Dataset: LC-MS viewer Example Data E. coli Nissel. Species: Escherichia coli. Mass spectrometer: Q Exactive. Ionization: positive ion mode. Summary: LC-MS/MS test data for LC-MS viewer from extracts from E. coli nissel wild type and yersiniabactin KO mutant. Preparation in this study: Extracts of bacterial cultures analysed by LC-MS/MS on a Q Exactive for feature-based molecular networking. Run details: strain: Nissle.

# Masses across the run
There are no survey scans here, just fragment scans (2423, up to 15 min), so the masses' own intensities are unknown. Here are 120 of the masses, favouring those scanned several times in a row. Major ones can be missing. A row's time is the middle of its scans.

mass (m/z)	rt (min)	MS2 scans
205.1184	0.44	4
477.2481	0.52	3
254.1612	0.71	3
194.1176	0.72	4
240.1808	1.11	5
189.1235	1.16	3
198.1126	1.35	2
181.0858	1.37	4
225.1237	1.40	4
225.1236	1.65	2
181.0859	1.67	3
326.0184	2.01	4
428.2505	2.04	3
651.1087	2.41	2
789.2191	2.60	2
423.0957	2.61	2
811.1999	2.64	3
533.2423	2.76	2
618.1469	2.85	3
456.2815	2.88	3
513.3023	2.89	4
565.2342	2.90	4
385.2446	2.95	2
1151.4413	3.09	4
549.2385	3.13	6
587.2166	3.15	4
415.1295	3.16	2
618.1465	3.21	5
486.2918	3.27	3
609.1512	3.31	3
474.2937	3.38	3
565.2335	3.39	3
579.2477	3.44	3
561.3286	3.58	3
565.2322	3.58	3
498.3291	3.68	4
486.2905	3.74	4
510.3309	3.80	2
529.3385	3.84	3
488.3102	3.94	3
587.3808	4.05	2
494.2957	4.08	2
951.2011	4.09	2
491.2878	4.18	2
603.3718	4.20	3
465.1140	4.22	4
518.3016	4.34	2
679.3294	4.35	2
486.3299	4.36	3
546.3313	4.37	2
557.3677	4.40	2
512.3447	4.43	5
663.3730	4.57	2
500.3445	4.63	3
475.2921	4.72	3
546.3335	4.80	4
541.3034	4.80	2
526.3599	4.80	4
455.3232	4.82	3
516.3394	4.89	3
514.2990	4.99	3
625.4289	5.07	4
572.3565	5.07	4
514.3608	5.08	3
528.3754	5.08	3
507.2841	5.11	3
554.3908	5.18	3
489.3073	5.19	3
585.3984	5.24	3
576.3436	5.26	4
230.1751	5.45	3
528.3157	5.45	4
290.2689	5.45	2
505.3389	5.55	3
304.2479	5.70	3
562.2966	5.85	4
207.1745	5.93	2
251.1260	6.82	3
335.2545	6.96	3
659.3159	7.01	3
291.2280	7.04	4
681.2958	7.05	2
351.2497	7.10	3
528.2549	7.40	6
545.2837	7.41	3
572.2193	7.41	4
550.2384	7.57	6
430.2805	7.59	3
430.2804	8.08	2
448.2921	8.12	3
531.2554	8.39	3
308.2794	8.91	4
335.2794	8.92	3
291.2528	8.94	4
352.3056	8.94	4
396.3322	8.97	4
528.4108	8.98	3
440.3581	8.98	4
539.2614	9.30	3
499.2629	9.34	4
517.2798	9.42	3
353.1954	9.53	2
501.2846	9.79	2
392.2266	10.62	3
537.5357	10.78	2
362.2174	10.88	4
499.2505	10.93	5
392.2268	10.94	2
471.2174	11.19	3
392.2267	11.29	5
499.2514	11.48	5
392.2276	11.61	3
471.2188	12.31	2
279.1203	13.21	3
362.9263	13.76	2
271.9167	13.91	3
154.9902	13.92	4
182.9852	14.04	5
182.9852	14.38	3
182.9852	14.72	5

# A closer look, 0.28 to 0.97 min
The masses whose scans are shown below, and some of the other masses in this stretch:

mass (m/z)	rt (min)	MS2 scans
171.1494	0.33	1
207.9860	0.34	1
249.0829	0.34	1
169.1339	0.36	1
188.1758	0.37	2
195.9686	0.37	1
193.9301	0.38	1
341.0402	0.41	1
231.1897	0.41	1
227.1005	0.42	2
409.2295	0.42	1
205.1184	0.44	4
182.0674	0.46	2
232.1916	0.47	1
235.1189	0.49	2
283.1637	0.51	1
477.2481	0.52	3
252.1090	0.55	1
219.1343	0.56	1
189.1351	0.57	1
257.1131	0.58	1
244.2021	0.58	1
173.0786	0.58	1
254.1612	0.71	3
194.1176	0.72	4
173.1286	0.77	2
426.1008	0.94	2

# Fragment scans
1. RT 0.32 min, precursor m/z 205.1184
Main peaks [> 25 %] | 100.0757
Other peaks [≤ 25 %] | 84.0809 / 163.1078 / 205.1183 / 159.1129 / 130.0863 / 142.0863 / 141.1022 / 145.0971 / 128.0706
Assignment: Ion C8H17N2O4+, likely [M+H]+ of C8H16N2O4; structure open. Likely class: Carboxylic acids and derivatives.
Peaks:
- 84.0809: C5H10N+
- 100.0757: C5H10NO+
- 128.0706: C6H10NO2+ (loss of C2H7NO2)
- 130.0863: C6H12NO2+ (loss of C2H5NO2)
- 141.1022: C7H13N2O+ (loss of CH2O2 + H2O)
- 142.0863: C7H12NO2+ (loss of CH5NO2)
- 145.0971: C6H13N2O2+ (loss of C2H4O2)
- 159.1129: C7H15N2O2+ (loss of CH2O2)
- 163.1078: C6H15N2O3+ (loss of C2H2O)
- 205.1183: C8H17N2O4+ (precursor)
Ranked candidates for C8H16N2O4 [M+H]+:
- N(6)-acetyl-N(6)-hydroxy-lysine, CC(=O)N(O)CCCCC(N)C(=O)O 34%
- not listed 66%

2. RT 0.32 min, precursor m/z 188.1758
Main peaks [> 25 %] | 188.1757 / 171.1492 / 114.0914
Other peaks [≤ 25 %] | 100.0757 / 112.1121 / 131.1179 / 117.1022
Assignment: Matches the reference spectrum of N8-Acetylspermidine. Formula C9H21N3O, ion [M+H]+, structure CC(O)=NCCCCNCCCN.
Peaks:
- 100.0757: C5H10NO+ from *CCCN=C(C)O
- 112.1121: C7H14N+ (loss of C2H8N2O)
- 114.0914: C6H12NO+ from *CCCCN=C(C)O
- 117.1022: C5H13N2O+ (loss of C4H9N)
- 131.1179: C6H15N2O+ from *NCCCCN=C(C)O
- 171.1492: C9H19N2O+ (loss of NH3)
- 188.1757: C9H22N3O+ (precursor)

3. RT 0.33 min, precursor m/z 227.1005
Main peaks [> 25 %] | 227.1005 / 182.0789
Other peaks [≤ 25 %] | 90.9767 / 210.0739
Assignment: Appears at about the same time as scan 1, and the two masses fit one molecule, C8H16N2O4, as [M+H]+ there and [M+Na]+ here. That would make the ion C8H16N2NaO4+.
Peaks:
- 182.0789: C7H13NNaO3+ (loss of CH3NO)
- 210.0739: C8H13NNaO4+ (loss of NH3)
- 227.1005: C8H16N2NaO4+ (precursor)
Ranked candidates for C8H16N2O4 [M+Na]+:
- N(6)-acetyl-N(6)-hydroxy-lysine, CC(=O)N(O)CCCCC(N)C(=O)O 40%
- 6-(acetyloxyamino)-2-aminohexanoic acid, CC(=O)ONCCCCC(N)C(=O)O 4%
- not listed 56%

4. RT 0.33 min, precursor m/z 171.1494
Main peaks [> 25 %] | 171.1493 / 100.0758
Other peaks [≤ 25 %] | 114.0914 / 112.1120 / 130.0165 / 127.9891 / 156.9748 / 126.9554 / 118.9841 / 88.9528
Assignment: Comes out with scan 2, and together they fit one molecule, C9H21N3O, as [M+H]+ there and [M+H-NH3]+ here. That would make the ion C9H19N2O+.
Peaks:
- 100.0758: C5H10NO+ (loss of C4H9N)
- 112.1120: C7H14N+ (loss of C2H5NO)
- 114.0914: C6H12NO+ (loss of C3H7N)
- 171.1493: C9H19N2O+ (precursor)

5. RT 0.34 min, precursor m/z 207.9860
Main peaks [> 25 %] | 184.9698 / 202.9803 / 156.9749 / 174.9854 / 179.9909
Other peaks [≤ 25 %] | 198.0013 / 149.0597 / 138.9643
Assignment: Reads as inorganic or metal-containing ion.

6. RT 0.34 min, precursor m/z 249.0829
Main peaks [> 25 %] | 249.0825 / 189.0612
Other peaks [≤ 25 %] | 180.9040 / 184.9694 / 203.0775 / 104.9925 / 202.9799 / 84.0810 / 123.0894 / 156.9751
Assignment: Mass differences fit CH2O2 to 203.0775, C2H4O2 to 189.0612. Low-mass fragments fit 84.0810 C5H10N+. Commonly read as 84.0810 (lysine or pipecolate immonium), though other structures fit.

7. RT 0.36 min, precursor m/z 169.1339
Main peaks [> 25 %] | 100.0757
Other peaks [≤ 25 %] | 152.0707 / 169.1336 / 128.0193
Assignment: Composition C9H17N2O+; not identified further.
Peaks:
- 100.0757: C5H10NO+ (loss of C4H7N)
- 169.1336: C9H17N2O+ (precursor)

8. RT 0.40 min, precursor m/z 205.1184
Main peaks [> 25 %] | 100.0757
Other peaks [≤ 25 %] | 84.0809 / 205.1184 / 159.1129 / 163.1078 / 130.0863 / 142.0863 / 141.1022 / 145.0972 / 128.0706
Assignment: Composition C8H17N2O4+; not identified further.
Peaks:
- 84.0809: C5H10N+
- 100.0757: C5H10NO+
- 128.0706: C6H10NO2+ (loss of C2H7NO2)
- 130.0863: C6H12NO2+ (loss of C2H5NO2)
- 141.1022: C7H13N2O+ (loss of CH2O2 + H2O)
- 142.0863: C7H12NO2+ (loss of CH5NO2)
- 145.0972: C6H13N2O2+ (loss of C2H4O2)
- 159.1129: C7H15N2O2+ (loss of CH2O2)
- 163.1078: C6H15N2O3+ (loss of C2H2O)
- 205.1184: C8H17N2O4+ (precursor)

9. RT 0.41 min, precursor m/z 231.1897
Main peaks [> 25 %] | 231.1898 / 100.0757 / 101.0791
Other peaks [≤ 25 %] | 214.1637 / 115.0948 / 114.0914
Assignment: Not annotated.

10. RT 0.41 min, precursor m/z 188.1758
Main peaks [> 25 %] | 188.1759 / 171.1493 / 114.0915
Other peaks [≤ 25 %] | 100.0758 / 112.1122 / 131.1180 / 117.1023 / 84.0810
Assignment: [M+H]+ of N8-Acetylspermidine (C9H21N3O); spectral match. CC(O)=NCCCCNCCCN.
Peaks:
- 100.0758: C5H10NO+ from *CCCN=C(C)O
- 112.1122: C7H14N+ (loss of C2H8N2O)
- 114.0915: C6H12NO+ from *CCCCN=C(C)O
- 117.1023: C5H13N2O+ (loss of C4H9N)
- 131.1180: C6H15N2O+ from *NCCCCN=C(C)O
- 171.1493: C9H19N2O+ (loss of NH3)
- 188.1759: C9H22N3O+ (precursor)

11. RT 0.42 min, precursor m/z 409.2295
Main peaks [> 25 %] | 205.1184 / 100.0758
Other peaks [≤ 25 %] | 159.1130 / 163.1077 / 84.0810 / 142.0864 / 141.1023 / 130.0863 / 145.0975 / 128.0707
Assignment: Elutes with scan 1, and together they fit one molecule, C8H16N2O4, as [M+H]+ there and [2M+H]+ here. The ion is then C16H33N4O8+.
Peaks:
- 84.0810: C5H10N+
- 100.0758: C5H10NO+
- 128.0707: C6H10NO2+
- 130.0863: C6H12NO2+
- 141.1023: C7H13N2O+
- 142.0864: C7H12NO2+
- 145.0975: C6H13N2O2+
- 159.1130: C7H15N2O2+
- 163.1077: C6H15N2O3+
- 205.1184: C8H17N2O4+

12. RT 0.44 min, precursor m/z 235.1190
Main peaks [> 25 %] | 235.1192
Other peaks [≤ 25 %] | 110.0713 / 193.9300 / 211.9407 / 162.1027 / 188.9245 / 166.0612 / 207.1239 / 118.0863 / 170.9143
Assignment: Likely Cyclo(his-pro), O=C1C(Cc2cnc[nH]2)N=C(O)C2CCCN12 (C11H14N4O2, [M+H]+).
Peaks:
- 110.0713: C5H8N3+ histidine immonium
- 118.0863: C5H12NO2+
- 162.1027: C9H12N3+ (loss of C2H3NO2)
- 166.0612: C7H8N3O2+ (loss of C4H7N)
- 207.1239: C10H15N4O+ (loss of CO)
- 235.1192: C11H15N4O2+ (precursor)
Ranked candidates for C11H14N4O2 [M+H]+:
- Cyclo(his-pro), O=C1C(Cc2cnc[nH]2)N=C(O)C2CCCN12 75%
- not listed 25%

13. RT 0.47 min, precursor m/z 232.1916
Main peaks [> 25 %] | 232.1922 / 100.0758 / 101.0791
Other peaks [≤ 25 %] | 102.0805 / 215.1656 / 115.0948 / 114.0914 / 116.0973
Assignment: Mass differences fit NH3 to 215.1656. Low-mass fragments fit 114.0914 C6H12NO+, 100.0758 C5H10NO+.

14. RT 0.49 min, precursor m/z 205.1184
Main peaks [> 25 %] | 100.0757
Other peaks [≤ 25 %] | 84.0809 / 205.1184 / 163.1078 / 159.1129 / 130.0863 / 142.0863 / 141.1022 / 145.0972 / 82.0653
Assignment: Composition C8H17N2O4+; not identified further.
Peaks:
- 82.0653: C5H8N+
- 84.0809: C5H10N+
- 100.0757: C5H10NO+
- 130.0863: C6H12NO2+ (loss of C2H5NO2)
- 141.1022: C7H13N2O+ (loss of CH2O2 + H2O)
- 142.0863: C7H12NO2+ (loss of CH5NO2)
- 145.0972: C6H13N2O2+ (loss of C2H4O2)
- 159.1129: C7H15N2O2+ (loss of CH2O2)
- 163.1078: C6H15N2O3+ (loss of C2H2O)
- 205.1184: C8H17N2O4+ (precursor)

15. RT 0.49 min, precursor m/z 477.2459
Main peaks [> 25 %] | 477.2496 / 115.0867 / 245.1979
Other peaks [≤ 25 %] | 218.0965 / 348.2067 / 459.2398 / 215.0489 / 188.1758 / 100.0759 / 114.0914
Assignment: Low-mass fragments fit 115.0867 C5H11N2O+, 114.0914 C6H12NO+, 100.0759 C5H10NO+. Formula candidates: C22H33N6O6+, score 0.12.

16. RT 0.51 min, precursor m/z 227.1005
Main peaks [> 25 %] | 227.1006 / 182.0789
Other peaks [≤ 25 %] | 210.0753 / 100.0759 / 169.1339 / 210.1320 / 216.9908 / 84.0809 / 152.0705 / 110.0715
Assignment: Comes out with scan 1, and the two masses fit one molecule, C8H16N2O4, as [M+H]+ there and [M+Na]+ here. So this ion is probably C8H16N2NaO4+.
Peaks:
- 84.0809: C5H10N+
- 100.0759: C5H10NO+
- 152.0705: C8H10NO2+
- 182.0789: C7H13NNaO3+ (loss of CH3NO)
- 227.1006: C8H16N2NaO4+ (precursor)
Ranked candidates for C8H16N2O4 [M+Na]+:
- N(6)-acetyl-N(6)-hydroxy-lysine, CC(=O)N(O)CCCCC(N)C(=O)O 32%
- 6-(acetyloxyamino)-2-aminohexanoic acid, CC(=O)ONCCCCC(N)C(=O)O 3%
- not listed 65%

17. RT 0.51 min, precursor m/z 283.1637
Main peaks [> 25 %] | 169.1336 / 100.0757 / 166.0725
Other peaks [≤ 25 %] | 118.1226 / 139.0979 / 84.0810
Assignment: Low-mass fragments fit 169.1336 C9H17N2O+, 166.0725 C6H8N5O+, 118.1226 C6H16NO+, 100.0757 C5H10NO+.

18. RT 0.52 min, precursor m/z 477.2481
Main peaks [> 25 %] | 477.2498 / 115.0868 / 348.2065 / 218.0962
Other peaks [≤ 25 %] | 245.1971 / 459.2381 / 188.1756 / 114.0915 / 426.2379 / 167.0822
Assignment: Ion C19H37N6O6S+, likely [M+H]+ of C19H36N6O6S; structure open.
Peaks:
- 114.0915: C6H12NO+
- 115.0868: C5H11N2O+
- 167.0822: C8H11N2O2+
- 188.1756: C9H22N3O+
- 245.1971: C11H25N4O2+
- 348.2065: C14H30N5O3S+
- 459.2381: C19H35N6O5S+ (loss of H2O)
- 477.2498: C19H37N6O6S+ (precursor)
Ranked candidates for C19H36N6O6S [M+H]+:
- CC(=O)NCCCCNCCCNC(=O)CNC(=O)C(CS)NC(=O)CCC(N)C(=O)O (in silico) 13%
- not listed 87%

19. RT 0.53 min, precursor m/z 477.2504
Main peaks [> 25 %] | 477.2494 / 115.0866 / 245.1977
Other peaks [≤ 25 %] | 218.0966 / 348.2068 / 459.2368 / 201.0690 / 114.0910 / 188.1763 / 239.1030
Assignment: Ion C19H37N6O6S+, likely [M+H]+ of C19H36N6O6S; structure open.
Peaks:
- 114.0910: C6H12NO+
- 115.0866: C5H11N2O+
- 188.1763: C9H22N3O+
- 239.1030: C11H15N2O4+
- 245.1977: C11H25N4O2+
- 348.2068: C14H30N5O3S+
- 459.2368: C19H35N6O5S+ (loss of H2O)
- 477.2494: C19H37N6O6S+ (precursor)
Ranked candidates for C19H36N6O6S [M+H]+:
- CC(=O)NCCCCNCCCNC(=O)CNC(=O)C(CS)NC(=O)CCC(N)C(=O)O (in silico) 13%
- not listed 87%

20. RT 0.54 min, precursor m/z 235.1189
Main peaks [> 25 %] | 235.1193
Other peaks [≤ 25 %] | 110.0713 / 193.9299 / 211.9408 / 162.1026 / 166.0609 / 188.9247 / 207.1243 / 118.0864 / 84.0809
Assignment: Likely Cyclo(his-pro), O=C1C(Cc2cnc[nH]2)N=C(O)C2CCCN12 (C11H14N4O2, [M+H]+). Likely class: Carboxylic acids and derivatives.
Peaks:
- 84.0809: C5H10N+
- 110.0713: C5H8N3+ histidine immonium
- 118.0864: C5H12NO2+
- 162.1026: C9H12N3+ (loss of C2H3NO2)
- 166.0609: C7H8N3O2+ (loss of C4H7N)
- 207.1243: C10H15N4O+ (loss of CO)
- 235.1193: C11H15N4O2+ (precursor)
Ranked candidates for C11H14N4O2 [M+H]+:
- Cyclo(his-pro), O=C1C(Cc2cnc[nH]2)N=C(O)C2CCCN12 73%
- not listed 27%

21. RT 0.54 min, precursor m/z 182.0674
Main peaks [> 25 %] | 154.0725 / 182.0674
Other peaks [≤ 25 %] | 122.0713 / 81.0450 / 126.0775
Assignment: Ion C6H8N5O2+, likely [M+H]+ of C6H7N5O2; structure open.
Peaks:
- 81.0450: C4H5N2+
- 154.0725: C5H8N5O+ (loss of CO)
- 182.0674: C6H8N5O2+ (precursor)
Ranked candidates for C6H7N5O2 [M+H]+:
- 2-amino-4a,5,7,8-tetrahydropteridine-4,6-dione, NC1=NC(=O)C2NC(=O)CNC2=N1 17%
- Nc1ncnc(NC=O)c1NC=O (in silico) 5%
- Nc1nc(=O)c2c(c(=O)[nH]1)NCN2 4%
- 2-amino-9-methyl-1,7-dihydropurine-6,8-dione, Cn1c(=O)[nH]c2c(=O)[nH]c(N)nc21 3%
- not listed 71%

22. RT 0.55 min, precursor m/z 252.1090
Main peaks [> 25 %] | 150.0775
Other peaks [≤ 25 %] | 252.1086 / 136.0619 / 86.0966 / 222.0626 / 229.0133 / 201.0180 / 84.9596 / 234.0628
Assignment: Ion C10H14N5O3+, likely [M+H]+ of C10H13N5O3; structure open.
Peaks:
- 136.0619: C5H6N5+
- 150.0775: C6H8N5+
- 222.0626: C8H8N5O3+ (loss of C2H6)
- 252.1086: C10H14N5O3+ (precursor)

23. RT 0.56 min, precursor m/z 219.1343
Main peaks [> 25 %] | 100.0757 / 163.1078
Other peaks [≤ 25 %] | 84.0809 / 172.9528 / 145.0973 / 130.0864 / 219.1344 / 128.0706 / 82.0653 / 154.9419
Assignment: Ion C9H19N2O4+, likely [M+H]+ of C9H18N2O4; structure open.
Peaks:
- 82.0653: C5H8N+
- 84.0809: C5H10N+
- 100.0757: C5H10NO+
- 128.0706: C6H10NO2+ (loss of C3H9NO2)
- 130.0864: C6H12NO2+ (loss of C3H7NO2)
- 145.0973: C6H13N2O2+ (loss of C3H6O2)
- 163.1078: C6H15N2O3+ (loss of C3H4O)
- 219.1344: C9H19N2O4+ (precursor)
Ranked candidates for C9H18N2O4 [M+H]+:
- CCC(=O)N(O)CCCCC(N)C(=O)O (in silico) 16%
- not listed 84%

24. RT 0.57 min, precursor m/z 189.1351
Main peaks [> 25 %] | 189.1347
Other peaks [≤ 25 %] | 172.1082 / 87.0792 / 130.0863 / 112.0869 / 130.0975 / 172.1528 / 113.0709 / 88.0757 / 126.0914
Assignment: Ion C7H17N4O2+, likely [M+H]+ of C7H16N4O2; structure open. Likely class: Carboxylic acids and derivatives.
Peaks:
- 88.0757: C4H10NO+
- 112.0869: C5H10N3+ (loss of C2H7NO2)
- 113.0709: C5H9N2O+ (loss of C2H8N2O)
- 130.0863: C6H12NO2+ (loss of CH5N3)
- 130.0975: C5H12N3O+ (loss of C2H5NO)
- 172.1082: C7H14N3O2+ (loss of NH3)
- 189.1347: C7H17N4O2+ (precursor)

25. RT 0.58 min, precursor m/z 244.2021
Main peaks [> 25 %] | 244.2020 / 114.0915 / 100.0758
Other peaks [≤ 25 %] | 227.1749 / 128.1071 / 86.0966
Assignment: Composition C12H26N3O2+; not identified further. Likely class: Carboxylic acids and derivatives.
Peaks:
- 86.0966: C5H12N+
- 100.0758: C5H10NO+
- 114.0915: C6H12NO+
- 128.1071: C7H14NO+
- 227.1749: C12H23N2O2+ (loss of NH3)
- 244.2020: C12H26N3O2+ (precursor)

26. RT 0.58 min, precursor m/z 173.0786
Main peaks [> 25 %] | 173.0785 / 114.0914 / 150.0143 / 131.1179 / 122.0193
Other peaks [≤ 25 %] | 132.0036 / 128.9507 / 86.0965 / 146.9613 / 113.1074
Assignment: Not annotated.

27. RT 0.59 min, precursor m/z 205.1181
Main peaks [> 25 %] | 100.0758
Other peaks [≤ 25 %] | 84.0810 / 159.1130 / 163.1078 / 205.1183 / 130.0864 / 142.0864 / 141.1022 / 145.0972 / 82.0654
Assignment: Ion C8H17N2O4+, likely [M+H]+ of C8H16N2O4; structure open.
Peaks:
- 82.0654: C5H8N+
- 84.0810: C5H10N+
- 100.0758: C5H10NO+
- 130.0864: C6H12NO2+ (loss of C2H5NO2)
- 141.1022: C7H13N2O+ (loss of CH2O2 + H2O)
- 142.0864: C7H12NO2+ (loss of CH5NO2)
- 145.0972: C6H13N2O2+ (loss of C2H4O2)
- 159.1130: C7H15N2O2+ (loss of CH2O2)
- 163.1078: C6H15N2O3+ (loss of C2H2O)
- 205.1183: C8H17N2O4+ (precursor)
Ranked candidates for C8H16N2O4 [M+H]+:
- N(6)-acetyl-N(6)-hydroxy-lysine, CC(=O)N(O)CCCCC(N)C(=O)O 34%
- not listed 66%

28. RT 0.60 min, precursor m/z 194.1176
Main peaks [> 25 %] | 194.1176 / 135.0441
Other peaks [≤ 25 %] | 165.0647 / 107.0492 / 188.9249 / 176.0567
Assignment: Composition C11H16NO2+; not identified further. This scan alone may not settle the call.
Peaks:
- 107.0492: C7H7O+ (loss of C4H9NO)
- 135.0441: C8H7O2+ (loss of C3H9N)
- 194.1176: C11H16NO2+ (precursor)

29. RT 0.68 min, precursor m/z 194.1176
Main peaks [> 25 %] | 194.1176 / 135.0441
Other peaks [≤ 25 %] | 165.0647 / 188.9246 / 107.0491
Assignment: Composition C11H16NO2+; not identified further. This scan alone may not settle the call.
Peaks:
- 107.0491: C7H7O+ (loss of C4H9NO)
- 135.0441: C8H7O2+ (loss of C3H9N)
- 194.1176: C11H16NO2+ (precursor)

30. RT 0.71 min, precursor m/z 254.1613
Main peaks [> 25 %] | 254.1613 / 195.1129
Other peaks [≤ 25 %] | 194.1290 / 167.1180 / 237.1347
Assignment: Tentatively Verpacamide A, NC(N)=NCCCC1NC(=O)C2CCCN2C1=O or a related isomer (C11H19N5O2, [M+H]+).
Peaks:
- 167.1180: C9H15N2O+ (loss of C2H5N3O)
- 194.1290: C10H16N3O+ (loss of CH4N2O)
- 195.1129: C10H15N2O2+ (loss of CH5N3)
- 237.1347: C11H17N4O2+ (loss of NH3)
- 254.1613: C11H20N5O2+ (precursor)

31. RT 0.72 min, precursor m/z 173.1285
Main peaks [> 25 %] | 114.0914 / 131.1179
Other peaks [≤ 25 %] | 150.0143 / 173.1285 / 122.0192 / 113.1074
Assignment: Likely N-(4-acetamidobutyl)acetamide, CC(=O)NCCCCNC(C)=O (C8H16N2O2, [M+H]+).
Peaks:
- 113.1074: C6H13N2+ (loss of C2H4O2)
- 114.0914: C6H12NO+ from *CCCCNC(C)=O
- 131.1179: C6H15N2O+ (loss of C2H2O)
- 173.1285: C8H17N2O2+ (precursor)
Ranked candidates for C8H16N2O2 [M+H]+:
- N-(4-acetamidobutyl)acetamide, CC(=O)NCCCCNC(C)=O 75%
- not listed 25%

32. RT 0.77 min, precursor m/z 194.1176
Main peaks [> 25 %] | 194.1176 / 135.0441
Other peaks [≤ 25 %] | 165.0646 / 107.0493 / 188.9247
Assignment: Composition C11H16NO2+; not identified further. This scan alone may not settle the call.
Peaks:
- 107.0493: C7H7O+ (loss of C4H9NO)
- 135.0441: C8H7O2+ (loss of C3H9N)
- 194.1176: C11H16NO2+ (precursor)

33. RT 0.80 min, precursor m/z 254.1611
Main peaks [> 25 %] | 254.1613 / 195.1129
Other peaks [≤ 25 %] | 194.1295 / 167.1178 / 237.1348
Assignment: Tentatively Verpacamide A, NC(N)=NCCCC1NC(=O)C2CCCN2C1=O or a related isomer (C11H19N5O2, [M+H]+).
Peaks:
- 167.1178: C9H15N2O+ (loss of C2H5N3O)
- 194.1295: C10H16N3O+ (loss of CH4N2O)
- 195.1129: C10H15N2O2+ (loss of CH5N3)
- 237.1348: C11H17N4O2+ (loss of NH3)
- 254.1613: C11H20N5O2+ (precursor)

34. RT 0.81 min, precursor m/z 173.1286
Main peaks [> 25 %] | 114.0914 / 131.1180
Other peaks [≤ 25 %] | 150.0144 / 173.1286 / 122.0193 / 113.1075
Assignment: Likely N-(4-acetamidobutyl)acetamide, CC(=O)NCCCCNC(C)=O (C8H16N2O2, [M+H]+).
Peaks:
- 113.1075: C6H13N2+ (loss of C2H4O2)
- 114.0914: C6H12NO+ from *CCCCNC(C)=O
- 131.1180: C6H15N2O+ (loss of C2H2O)
- 173.1286: C8H17N2O2+ (precursor)
Ranked candidates for C8H16N2O2 [M+H]+:
- N-(4-acetamidobutyl)acetamide, CC(=O)NCCCCNC(C)=O 76%
- not listed 24%

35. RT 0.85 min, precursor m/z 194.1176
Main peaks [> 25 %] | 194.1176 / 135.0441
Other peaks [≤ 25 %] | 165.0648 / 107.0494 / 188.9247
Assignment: Composition C11H16NO2+; not identified further.
Peaks:
- 107.0494: C7H7O+ (loss of C4H9NO)
- 135.0441: C8H7O2+ (loss of C3H9N)
- 194.1176: C11H16NO2+ (precursor)

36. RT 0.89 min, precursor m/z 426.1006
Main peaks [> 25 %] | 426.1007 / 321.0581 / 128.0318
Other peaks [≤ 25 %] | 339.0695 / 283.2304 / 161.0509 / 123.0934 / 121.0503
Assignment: Ion C16H21NNaO11+, likely [M+Na]+ of C16H21NO11; structure open.
Peaks:
- 121.0503: C4H9O4+
- 128.0318: C3H7NNaO3+
- 321.0581: C13H14NaO8+
- 339.0695: C13H16NaO9+ (loss of C3H5NO2)
- 426.1007: C16H21NNaO11+ (precursor)
Ranked candidates for C16H21NO11 [M+Na]+:
- O=C(NC(CO)C(=O)O)c1cc(C2OC(CO)C(O)C(O)C2O)cc(O)c1O 27%
- O=C(NC(CO)C(=O)O)c1cc(OC2OC(CO)C(O)C(O)C2O)ccc1O (in silico) 9%
- not listed 64%

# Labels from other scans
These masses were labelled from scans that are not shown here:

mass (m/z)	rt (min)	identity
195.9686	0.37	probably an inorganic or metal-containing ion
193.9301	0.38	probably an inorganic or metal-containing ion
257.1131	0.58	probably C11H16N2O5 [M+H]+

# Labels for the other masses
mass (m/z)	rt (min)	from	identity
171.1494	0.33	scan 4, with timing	probably [M+H-NH3]+ of the molecule that gives 188.1758 (putatively N8-Acetylspermidine)
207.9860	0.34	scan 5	probably an inorganic or metal-containing ion
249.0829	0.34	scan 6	not assigned
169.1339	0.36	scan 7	C9H17N2O+
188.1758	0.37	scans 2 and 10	putatively N8-Acetylspermidine, C9H21N3O [M+H]+
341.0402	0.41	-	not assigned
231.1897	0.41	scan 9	not assigned
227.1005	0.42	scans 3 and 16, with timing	probably [M+Na]+ of the molecule that gives 205.1184 (C8H16N2O4)
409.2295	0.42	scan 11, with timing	probably [2M+H]+ of the molecule that gives 205.1184 (C8H16N2O4)
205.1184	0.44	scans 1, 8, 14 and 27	probably C8H16N2O4 [M+H]+
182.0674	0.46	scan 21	probably C6H7N5O2 [M+H]+
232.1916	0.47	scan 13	not assigned
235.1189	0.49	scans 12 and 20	likely Cyclo(his-pro), C11H14N4O2 [M+H]+
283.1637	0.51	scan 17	not assigned
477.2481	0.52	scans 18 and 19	probably C19H36N6O6S [M+H]+
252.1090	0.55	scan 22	probably C10H13N5O3 [M+H]+
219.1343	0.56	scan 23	probably C9H18N2O4 [M+H]+
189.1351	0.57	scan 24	probably C7H16N4O2 [M+H]+
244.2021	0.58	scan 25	C12H26N3O2+
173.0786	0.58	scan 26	not assigned
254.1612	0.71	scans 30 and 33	tentatively Verpacamide A or an isomer, C11H19N5O2 [M+H]+
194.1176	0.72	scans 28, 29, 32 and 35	probably C11H16NO2+
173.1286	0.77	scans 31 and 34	likely N-(4-acetamidobutyl)acetamide, C8H16N2O2 [M+H]+
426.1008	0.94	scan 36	probably C16H21NO11 [M+Na]+

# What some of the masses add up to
- At 0.37 min, 2 masses probably come from one molecule, putatively N8-Acetylspermidine (C9H21N3O): 188.1758 [M+H]+ and 171.1494 [M+H-NH3]+.
- At 0.44 min, 3 masses probably come from one molecule, C8H16N2O4: 205.1184 [M+H]+, 227.1005 [M+Na]+ and 409.2295 [2M+H]+.